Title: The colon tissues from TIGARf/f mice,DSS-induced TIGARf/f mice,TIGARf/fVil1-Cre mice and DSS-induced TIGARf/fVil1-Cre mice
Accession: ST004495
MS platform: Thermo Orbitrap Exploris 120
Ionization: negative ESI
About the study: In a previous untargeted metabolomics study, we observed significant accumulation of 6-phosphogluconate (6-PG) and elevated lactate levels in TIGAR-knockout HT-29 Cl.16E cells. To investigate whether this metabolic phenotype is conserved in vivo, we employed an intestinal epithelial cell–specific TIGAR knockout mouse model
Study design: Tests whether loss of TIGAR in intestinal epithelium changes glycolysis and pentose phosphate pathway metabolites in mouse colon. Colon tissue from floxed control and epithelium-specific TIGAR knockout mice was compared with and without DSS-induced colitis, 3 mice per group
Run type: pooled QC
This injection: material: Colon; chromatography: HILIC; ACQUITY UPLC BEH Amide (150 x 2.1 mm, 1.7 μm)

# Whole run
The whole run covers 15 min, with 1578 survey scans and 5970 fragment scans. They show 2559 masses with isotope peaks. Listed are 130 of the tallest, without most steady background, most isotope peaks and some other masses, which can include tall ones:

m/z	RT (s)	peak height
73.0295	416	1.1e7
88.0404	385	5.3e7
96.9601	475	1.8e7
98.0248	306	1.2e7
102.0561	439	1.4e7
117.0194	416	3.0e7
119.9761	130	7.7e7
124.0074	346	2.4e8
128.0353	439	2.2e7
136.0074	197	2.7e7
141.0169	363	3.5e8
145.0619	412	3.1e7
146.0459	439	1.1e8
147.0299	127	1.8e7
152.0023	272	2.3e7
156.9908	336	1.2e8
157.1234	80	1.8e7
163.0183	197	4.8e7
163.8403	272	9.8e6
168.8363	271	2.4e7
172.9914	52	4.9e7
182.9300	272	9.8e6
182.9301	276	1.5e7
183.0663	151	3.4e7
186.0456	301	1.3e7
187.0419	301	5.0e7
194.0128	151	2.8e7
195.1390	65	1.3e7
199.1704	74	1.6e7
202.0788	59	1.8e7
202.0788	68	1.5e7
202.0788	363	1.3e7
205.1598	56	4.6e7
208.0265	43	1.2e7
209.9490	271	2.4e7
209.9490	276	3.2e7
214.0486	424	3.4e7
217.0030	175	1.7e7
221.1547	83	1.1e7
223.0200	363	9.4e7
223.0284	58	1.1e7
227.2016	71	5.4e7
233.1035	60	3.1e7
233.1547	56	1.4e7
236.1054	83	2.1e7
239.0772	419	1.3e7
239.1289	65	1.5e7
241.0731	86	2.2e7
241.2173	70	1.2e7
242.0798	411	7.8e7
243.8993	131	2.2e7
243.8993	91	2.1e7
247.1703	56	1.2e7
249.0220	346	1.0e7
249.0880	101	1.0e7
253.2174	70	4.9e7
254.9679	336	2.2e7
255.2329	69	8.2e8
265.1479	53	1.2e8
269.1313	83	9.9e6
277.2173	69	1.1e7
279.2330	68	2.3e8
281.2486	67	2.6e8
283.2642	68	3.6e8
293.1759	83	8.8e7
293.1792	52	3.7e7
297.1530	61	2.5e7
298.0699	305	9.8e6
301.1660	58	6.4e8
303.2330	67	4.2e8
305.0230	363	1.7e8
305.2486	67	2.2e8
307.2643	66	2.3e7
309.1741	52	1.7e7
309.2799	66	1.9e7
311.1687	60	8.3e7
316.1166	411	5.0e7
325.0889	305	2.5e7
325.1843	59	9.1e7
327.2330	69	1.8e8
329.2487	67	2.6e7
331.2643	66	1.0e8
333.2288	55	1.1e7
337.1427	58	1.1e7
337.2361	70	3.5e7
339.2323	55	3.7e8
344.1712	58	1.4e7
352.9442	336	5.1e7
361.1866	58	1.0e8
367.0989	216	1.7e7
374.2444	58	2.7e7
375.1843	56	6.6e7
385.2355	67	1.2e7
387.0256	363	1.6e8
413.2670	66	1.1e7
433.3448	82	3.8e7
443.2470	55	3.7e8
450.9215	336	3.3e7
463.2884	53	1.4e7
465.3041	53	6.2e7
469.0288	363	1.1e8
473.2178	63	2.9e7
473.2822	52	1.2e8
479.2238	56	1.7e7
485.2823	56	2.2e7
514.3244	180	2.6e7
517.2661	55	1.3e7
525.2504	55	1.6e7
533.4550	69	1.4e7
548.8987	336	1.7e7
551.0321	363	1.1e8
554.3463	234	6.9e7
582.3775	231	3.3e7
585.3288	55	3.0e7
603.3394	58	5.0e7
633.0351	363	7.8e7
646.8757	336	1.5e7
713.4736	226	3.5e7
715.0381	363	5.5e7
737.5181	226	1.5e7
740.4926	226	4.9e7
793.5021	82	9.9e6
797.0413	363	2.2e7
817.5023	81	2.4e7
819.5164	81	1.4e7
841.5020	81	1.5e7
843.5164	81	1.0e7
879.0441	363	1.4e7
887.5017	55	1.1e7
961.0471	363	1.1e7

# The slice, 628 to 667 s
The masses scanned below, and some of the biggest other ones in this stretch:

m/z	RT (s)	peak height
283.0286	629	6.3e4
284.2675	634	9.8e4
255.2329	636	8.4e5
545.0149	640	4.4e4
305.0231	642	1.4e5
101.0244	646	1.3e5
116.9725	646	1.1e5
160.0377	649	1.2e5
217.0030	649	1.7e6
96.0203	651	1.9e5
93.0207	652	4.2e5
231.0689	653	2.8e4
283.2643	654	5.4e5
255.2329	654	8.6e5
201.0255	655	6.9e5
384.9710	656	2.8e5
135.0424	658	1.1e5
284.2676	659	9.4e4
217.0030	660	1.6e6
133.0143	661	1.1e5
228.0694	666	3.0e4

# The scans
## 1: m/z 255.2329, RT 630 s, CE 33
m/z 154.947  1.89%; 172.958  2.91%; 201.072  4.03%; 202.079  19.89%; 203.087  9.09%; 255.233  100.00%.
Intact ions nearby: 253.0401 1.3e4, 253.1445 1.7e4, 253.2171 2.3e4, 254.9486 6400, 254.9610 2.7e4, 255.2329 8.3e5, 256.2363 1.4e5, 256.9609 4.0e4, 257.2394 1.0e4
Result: Likely formula C16H32O2 ([M-H]-, ion C16H31O2-).

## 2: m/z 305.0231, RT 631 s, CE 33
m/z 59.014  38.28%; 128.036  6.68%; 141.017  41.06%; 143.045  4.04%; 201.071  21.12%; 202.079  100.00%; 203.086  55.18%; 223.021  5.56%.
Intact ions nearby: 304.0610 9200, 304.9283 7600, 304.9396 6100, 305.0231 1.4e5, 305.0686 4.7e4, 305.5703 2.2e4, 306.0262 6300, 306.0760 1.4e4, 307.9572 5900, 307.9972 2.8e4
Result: Probably not a sample metabolite as such: salt cluster ion, C8H12O8Na3-. Confidence 0.97.

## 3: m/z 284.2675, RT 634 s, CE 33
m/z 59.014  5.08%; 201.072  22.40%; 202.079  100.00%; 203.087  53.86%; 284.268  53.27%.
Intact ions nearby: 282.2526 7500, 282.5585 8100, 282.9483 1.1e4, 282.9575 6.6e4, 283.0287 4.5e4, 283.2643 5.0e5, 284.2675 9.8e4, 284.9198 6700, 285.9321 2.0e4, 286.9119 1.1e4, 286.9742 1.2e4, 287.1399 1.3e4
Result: Composition C18H35O2-; not identified further. What was isolated is the M+1 isotope of that ion.

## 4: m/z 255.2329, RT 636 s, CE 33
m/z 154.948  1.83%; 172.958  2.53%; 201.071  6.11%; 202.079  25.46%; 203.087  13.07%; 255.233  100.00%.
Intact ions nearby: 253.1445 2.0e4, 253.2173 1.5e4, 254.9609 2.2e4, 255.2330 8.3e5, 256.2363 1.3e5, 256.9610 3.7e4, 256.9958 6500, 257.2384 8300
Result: Likely formula C16H32O2 ([M-H]-, ion C16H31O2-).

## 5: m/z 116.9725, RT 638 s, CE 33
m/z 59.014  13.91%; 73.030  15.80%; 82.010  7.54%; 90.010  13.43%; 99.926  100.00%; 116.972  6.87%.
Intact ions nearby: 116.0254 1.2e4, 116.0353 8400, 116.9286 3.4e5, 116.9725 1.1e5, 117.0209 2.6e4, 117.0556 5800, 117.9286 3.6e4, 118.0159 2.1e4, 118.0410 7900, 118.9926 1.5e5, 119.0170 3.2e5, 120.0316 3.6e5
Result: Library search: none. No formula scored well. The spectrum may be mixed.

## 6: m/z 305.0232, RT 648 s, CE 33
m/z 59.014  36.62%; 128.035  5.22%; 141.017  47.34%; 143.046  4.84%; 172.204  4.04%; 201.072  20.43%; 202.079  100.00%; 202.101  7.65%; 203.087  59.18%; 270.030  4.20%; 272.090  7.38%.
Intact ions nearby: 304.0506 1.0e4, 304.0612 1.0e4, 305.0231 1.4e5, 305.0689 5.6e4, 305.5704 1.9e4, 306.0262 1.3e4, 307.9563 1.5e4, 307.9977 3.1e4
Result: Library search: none. No formula scored well. By mass alone: 59.014 C2H3O2-.

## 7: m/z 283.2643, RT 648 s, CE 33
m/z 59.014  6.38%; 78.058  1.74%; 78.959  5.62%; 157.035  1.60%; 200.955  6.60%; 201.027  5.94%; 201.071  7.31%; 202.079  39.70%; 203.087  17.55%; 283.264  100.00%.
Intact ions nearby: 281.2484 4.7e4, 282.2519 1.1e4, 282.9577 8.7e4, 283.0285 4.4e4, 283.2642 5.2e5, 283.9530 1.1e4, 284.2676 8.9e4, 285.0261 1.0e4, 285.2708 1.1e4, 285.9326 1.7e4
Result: Likely formula C18H36O2 ([M-H]-, ion C18H35O2-).

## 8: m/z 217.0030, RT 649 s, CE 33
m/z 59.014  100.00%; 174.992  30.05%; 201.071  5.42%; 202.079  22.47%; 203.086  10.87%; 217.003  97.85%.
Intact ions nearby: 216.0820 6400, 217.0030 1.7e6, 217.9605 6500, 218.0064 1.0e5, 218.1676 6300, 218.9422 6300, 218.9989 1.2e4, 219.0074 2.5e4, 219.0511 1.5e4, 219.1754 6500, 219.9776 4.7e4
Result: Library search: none. No formula scored well. Losses from the precursor: C2H2O to 174.992. By mass alone: 59.014 C2H3O2-.

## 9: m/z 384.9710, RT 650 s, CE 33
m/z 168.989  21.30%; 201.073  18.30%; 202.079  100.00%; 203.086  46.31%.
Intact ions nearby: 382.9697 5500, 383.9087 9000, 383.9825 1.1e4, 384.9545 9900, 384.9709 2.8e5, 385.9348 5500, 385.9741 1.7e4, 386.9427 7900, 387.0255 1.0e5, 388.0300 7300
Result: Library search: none. Candidate ion formulas, none certain: C16H11Cl2O5S-, score 0.15.

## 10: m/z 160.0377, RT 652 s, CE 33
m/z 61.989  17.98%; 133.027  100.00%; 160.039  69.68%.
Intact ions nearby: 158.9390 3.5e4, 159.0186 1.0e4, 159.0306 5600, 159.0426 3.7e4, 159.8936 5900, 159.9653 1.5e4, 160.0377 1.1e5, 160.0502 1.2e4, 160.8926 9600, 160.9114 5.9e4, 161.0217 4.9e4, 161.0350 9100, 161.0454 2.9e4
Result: Best ion formula, uncertain: C5H2N7-. Confidence 0.81.

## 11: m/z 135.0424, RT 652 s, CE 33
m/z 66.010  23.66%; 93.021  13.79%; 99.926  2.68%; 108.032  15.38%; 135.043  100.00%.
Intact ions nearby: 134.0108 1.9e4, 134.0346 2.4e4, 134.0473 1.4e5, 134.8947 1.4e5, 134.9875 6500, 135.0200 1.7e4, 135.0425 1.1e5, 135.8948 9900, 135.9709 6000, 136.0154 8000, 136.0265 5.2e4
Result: Likely formula C4H4N6 ([M-H]-, ion C4H3N6-). Confidence 0.99.

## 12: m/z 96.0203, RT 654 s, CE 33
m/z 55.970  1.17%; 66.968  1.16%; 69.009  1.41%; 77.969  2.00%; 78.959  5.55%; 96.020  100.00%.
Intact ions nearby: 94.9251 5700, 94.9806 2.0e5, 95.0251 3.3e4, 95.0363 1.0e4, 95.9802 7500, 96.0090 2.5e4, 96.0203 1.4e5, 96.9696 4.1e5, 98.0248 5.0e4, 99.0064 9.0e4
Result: Reads as inorganic or metal-containing ion. Confidence 0.80.

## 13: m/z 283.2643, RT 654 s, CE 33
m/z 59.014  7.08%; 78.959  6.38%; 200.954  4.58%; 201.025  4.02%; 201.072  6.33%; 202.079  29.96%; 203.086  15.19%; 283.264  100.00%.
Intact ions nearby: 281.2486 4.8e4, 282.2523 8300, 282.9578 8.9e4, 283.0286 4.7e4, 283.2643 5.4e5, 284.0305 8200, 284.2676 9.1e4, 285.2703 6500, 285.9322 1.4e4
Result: Likely formula C18H36O2 ([M-H]-, ion C18H35O2-).

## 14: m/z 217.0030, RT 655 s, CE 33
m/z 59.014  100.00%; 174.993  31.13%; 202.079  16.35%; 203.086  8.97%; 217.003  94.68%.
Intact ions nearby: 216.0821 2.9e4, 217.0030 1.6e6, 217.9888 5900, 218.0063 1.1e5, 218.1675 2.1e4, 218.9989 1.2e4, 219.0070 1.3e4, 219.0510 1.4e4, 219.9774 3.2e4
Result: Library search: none. Candidate ion formulas, none certain: C4H11O6P2-, score 0.19. Losses from the precursor: C2H2O to 174.993. By mass alone: 59.014 C2H3O2-.

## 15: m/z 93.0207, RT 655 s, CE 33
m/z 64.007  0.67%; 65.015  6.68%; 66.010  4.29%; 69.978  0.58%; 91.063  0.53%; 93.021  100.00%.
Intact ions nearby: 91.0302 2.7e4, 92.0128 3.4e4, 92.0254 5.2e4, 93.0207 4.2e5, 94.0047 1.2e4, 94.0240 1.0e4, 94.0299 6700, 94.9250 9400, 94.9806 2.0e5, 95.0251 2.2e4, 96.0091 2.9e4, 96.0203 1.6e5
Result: Likely formula C3H2N4 ([M-H]-, ion C3HN4-).

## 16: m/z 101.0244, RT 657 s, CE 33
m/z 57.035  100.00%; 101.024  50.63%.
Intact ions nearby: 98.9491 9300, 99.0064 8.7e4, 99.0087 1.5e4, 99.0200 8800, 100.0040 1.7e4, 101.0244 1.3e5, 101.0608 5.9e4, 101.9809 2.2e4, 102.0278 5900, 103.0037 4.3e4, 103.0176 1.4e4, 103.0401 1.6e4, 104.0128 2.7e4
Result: Composition C4H5O3-; not identified further. This scan alone may not settle the call. Confidence 0.97.
Annotated peaks:
- m/z 57.035 C3H5O- loss of CO2
- m/z 101.024 precursor

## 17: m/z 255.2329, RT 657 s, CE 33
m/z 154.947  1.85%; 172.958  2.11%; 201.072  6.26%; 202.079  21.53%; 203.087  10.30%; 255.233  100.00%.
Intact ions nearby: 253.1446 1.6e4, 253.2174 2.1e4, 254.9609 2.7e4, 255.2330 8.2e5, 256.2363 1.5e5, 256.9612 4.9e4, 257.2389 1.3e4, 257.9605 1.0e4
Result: Likely formula C16H32O2 ([M-H]-, ion C16H31O2-).

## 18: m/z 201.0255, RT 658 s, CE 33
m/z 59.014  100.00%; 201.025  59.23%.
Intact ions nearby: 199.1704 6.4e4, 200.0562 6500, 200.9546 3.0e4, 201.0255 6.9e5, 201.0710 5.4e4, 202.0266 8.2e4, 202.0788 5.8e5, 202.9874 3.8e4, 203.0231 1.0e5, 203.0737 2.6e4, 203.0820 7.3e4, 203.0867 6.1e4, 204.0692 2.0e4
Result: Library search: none. Candidate ion formulas, none certain: C5H13O4S2-, score 0.12.

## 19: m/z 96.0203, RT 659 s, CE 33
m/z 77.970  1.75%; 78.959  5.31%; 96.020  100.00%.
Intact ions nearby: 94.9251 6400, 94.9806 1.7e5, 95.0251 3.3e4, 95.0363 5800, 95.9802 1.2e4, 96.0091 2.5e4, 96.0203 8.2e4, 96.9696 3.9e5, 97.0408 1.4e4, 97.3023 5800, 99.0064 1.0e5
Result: Reads as inorganic or metal-containing ion. This scan alone may not settle the call. Confidence 0.78.

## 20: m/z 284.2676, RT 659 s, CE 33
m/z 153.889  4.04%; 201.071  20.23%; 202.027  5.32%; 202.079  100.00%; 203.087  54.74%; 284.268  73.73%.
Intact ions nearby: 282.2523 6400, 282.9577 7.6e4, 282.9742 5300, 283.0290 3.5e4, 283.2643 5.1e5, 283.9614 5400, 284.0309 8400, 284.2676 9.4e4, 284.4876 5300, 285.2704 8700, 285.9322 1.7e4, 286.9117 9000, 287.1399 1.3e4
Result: Composition C18H35O2-; not identified further. What was isolated is the M+1 isotope of that ion.

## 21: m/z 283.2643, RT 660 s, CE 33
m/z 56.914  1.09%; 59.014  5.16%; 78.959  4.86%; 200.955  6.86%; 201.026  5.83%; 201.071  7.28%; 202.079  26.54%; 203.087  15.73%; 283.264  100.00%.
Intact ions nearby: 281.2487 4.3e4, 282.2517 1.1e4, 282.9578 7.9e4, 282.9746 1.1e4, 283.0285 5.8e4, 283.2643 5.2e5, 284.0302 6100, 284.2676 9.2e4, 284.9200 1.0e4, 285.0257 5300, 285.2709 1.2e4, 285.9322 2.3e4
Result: Likely formula C18H36O2 ([M-H]-, ion C18H35O2-).

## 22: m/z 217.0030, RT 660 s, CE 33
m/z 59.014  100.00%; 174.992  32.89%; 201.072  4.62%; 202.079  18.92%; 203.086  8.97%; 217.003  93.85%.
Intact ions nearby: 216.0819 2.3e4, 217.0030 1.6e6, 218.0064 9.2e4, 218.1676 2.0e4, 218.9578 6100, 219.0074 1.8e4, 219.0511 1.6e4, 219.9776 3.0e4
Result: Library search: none. No formula scored well. Losses from the precursor: C2H2O to 174.992. By mass alone: 59.014 C2H3O2-.

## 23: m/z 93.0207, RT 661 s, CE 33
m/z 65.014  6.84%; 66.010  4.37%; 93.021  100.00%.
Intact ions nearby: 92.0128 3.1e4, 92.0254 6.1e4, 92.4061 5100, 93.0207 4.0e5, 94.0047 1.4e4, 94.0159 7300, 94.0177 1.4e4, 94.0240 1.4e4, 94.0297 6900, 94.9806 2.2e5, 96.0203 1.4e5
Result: Likely formula C3H2N4 ([M-H]-, ion C3HN4-).

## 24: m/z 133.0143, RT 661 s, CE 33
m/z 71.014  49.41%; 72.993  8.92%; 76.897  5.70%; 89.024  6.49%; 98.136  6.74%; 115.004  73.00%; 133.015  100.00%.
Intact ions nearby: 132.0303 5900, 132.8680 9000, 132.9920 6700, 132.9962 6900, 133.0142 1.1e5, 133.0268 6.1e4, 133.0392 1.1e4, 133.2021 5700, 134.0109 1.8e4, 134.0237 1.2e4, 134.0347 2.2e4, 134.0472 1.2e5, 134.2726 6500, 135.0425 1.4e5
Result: Composition C4H5O5-; not identified further. Confidence 1.00. Class: Hydroxy acids and derivatives.
Annotated peaks:
- m/z 71.014 C3H3O2- loss of CH2O3
- m/z 72.993 C2HO3- loss of C2H4O2
- m/z 89.024 C3H5O3- loss of CO2
- m/z 115.004 C4H3O4- loss of H2O
- m/z 133.015 precursor

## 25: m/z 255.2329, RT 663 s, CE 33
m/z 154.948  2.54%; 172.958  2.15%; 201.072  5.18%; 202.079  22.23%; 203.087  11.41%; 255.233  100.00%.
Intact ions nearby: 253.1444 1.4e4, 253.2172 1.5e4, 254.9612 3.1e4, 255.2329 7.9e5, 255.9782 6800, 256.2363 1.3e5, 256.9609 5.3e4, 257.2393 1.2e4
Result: Likely formula C16H32O2 ([M-H]-, ion C16H31O2-).

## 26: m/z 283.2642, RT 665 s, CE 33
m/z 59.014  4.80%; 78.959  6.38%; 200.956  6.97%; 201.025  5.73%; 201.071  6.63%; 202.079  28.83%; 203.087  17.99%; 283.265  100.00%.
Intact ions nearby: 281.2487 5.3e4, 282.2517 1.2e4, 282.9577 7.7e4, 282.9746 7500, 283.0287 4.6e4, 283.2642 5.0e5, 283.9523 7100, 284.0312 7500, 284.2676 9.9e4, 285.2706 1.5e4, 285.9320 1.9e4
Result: Likely formula C18H36O2 ([M-H]-, ion C18H35O2-).

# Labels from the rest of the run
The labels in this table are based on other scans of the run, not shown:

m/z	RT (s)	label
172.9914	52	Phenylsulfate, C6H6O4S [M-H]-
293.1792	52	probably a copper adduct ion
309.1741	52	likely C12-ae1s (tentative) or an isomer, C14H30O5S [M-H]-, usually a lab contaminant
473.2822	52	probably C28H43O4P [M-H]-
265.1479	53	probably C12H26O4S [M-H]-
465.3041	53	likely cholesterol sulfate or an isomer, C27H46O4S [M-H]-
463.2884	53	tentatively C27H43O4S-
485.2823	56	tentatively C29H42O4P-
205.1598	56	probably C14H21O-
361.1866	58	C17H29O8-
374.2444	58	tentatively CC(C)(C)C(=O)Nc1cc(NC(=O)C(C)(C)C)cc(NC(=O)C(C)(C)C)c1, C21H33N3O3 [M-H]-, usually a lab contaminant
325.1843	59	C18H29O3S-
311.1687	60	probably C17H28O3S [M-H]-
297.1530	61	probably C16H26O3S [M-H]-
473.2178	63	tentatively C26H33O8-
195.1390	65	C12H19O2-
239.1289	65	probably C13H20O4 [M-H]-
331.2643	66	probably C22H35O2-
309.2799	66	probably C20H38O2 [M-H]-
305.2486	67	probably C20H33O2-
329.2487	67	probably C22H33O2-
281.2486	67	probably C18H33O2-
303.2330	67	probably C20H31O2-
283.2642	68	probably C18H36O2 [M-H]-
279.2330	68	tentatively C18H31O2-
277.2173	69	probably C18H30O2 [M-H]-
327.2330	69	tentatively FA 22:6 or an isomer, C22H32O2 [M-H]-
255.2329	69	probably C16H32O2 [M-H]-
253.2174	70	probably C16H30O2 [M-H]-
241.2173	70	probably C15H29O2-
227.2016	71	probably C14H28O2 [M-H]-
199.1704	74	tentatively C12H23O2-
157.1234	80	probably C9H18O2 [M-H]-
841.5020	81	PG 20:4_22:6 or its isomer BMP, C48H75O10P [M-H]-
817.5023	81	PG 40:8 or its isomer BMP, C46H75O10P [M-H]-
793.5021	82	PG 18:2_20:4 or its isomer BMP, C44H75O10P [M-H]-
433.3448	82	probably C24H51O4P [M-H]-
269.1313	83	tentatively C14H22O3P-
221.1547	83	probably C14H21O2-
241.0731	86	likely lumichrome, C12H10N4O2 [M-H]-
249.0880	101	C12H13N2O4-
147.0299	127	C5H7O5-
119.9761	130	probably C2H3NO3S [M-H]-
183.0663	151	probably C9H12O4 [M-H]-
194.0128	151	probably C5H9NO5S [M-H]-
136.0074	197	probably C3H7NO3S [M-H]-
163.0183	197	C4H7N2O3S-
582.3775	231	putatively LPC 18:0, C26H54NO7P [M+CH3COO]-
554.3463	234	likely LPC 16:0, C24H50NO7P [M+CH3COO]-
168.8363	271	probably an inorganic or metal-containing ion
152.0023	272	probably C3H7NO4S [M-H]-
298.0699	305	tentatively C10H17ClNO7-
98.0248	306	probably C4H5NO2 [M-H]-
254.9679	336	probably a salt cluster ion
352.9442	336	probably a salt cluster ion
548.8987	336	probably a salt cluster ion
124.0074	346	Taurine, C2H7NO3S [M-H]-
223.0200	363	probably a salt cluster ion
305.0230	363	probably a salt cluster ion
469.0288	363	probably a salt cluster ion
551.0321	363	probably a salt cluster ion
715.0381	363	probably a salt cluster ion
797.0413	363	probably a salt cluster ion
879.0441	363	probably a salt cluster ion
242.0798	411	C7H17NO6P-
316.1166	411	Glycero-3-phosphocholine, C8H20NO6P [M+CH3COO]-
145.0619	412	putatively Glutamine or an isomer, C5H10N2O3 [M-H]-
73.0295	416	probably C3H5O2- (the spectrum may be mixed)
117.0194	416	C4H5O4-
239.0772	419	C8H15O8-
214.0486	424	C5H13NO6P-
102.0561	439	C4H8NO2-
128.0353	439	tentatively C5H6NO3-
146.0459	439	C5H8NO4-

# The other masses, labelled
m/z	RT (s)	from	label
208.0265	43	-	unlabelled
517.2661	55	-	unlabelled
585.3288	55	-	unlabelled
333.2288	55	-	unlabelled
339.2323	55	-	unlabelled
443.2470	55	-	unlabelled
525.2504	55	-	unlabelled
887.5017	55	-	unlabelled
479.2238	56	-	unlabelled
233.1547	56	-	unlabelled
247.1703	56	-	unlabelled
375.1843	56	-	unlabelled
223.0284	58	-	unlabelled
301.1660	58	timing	probably [M-H]- of the molecule that gives 361.1866 (C15H26O6)
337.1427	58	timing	probably [M+Cl]- of the molecule that gives 361.1866 (C15H26O6)
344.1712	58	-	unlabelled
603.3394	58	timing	probably [2M-H]- of the molecule that gives 361.1866 (C15H26O6)
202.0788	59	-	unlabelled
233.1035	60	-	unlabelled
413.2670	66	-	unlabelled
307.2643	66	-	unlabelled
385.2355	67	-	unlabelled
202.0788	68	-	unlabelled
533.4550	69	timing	probably [2M+Na-2H]- of the molecule that gives 255.2329 (C16H32O2)
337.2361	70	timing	probably [M-H+CH3COONa]- of the molecule that gives 255.2329 (C16H32O2)
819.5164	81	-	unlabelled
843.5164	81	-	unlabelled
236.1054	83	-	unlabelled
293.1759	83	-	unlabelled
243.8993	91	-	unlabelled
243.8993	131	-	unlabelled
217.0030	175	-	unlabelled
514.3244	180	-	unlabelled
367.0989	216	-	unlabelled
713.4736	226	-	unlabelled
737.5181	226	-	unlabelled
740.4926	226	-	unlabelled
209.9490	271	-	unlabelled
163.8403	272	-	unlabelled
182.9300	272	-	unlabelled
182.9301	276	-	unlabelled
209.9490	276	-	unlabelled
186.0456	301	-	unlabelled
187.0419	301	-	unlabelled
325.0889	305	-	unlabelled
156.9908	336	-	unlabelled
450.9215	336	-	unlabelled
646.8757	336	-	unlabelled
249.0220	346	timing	probably [2M-H]- of the molecule that gives 124.0074 (Taurine)
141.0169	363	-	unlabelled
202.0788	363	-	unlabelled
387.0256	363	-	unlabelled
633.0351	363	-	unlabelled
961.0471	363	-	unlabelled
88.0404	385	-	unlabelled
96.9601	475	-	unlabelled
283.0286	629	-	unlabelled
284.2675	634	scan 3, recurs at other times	perhaps an isotope peak of C18H35O2- (perhaps background, or a peak's tail)
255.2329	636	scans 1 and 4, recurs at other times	probably C16H32O2 [M-H]- (perhaps background, or a peak's tail)
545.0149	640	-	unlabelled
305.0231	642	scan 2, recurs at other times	probably a salt cluster ion (perhaps background, or a peak's tail)
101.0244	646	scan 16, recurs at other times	probably C4H5O3- (perhaps background, or a peak's tail)
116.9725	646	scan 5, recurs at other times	unlabelled (perhaps background, or a peak's tail)
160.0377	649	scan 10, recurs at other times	tentatively C5H2N7- (perhaps background, or a peak's tail)
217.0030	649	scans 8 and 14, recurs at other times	unlabelled (perhaps background, or a peak's tail)
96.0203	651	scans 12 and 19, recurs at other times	probably an inorganic or metal-containing ion (perhaps background, or a peak's tail)
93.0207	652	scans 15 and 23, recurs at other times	probably C3H2N4 [M-H]- (perhaps background, or a peak's tail)
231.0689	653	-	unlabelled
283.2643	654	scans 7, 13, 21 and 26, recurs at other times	probably C18H36O2 [M-H]- (perhaps background, or a peak's tail)
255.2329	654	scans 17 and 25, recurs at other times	probably C16H32O2 [M-H]- (perhaps background, or a peak's tail)
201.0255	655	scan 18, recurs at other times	unlabelled (perhaps background, or a peak's tail)
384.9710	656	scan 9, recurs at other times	unlabelled (perhaps background, or a peak's tail)
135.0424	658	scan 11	probably C4H4N6 [M-H]-
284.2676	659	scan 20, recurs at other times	perhaps an isotope peak of C18H35O2- (perhaps background, or a peak's tail)
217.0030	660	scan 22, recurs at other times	unlabelled (perhaps background, or a peak's tail)
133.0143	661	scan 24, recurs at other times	C4H5O5- (perhaps background, or a peak's tail)
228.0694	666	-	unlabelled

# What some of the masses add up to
- At 58 s, 4 masses probably come from one molecule, C15H26O6: 361.1866 [M+CH3COO]-, 301.1660 [M-H]-, 337.1427 [M+Cl]- and 603.3394 [2M-H]-.
- At 69 s, 3 masses probably come from one molecule, C16H32O2: 255.2329 [M-H]-, 337.2361 [M-H+CH3COONa]- and 533.4550 [2M+Na-2H]-.
- At 346 s, 2 masses probably come from one molecule, Taurine (C2H7NO3S): 124.0074 [M-H]- and 249.0220 [2M-H]-.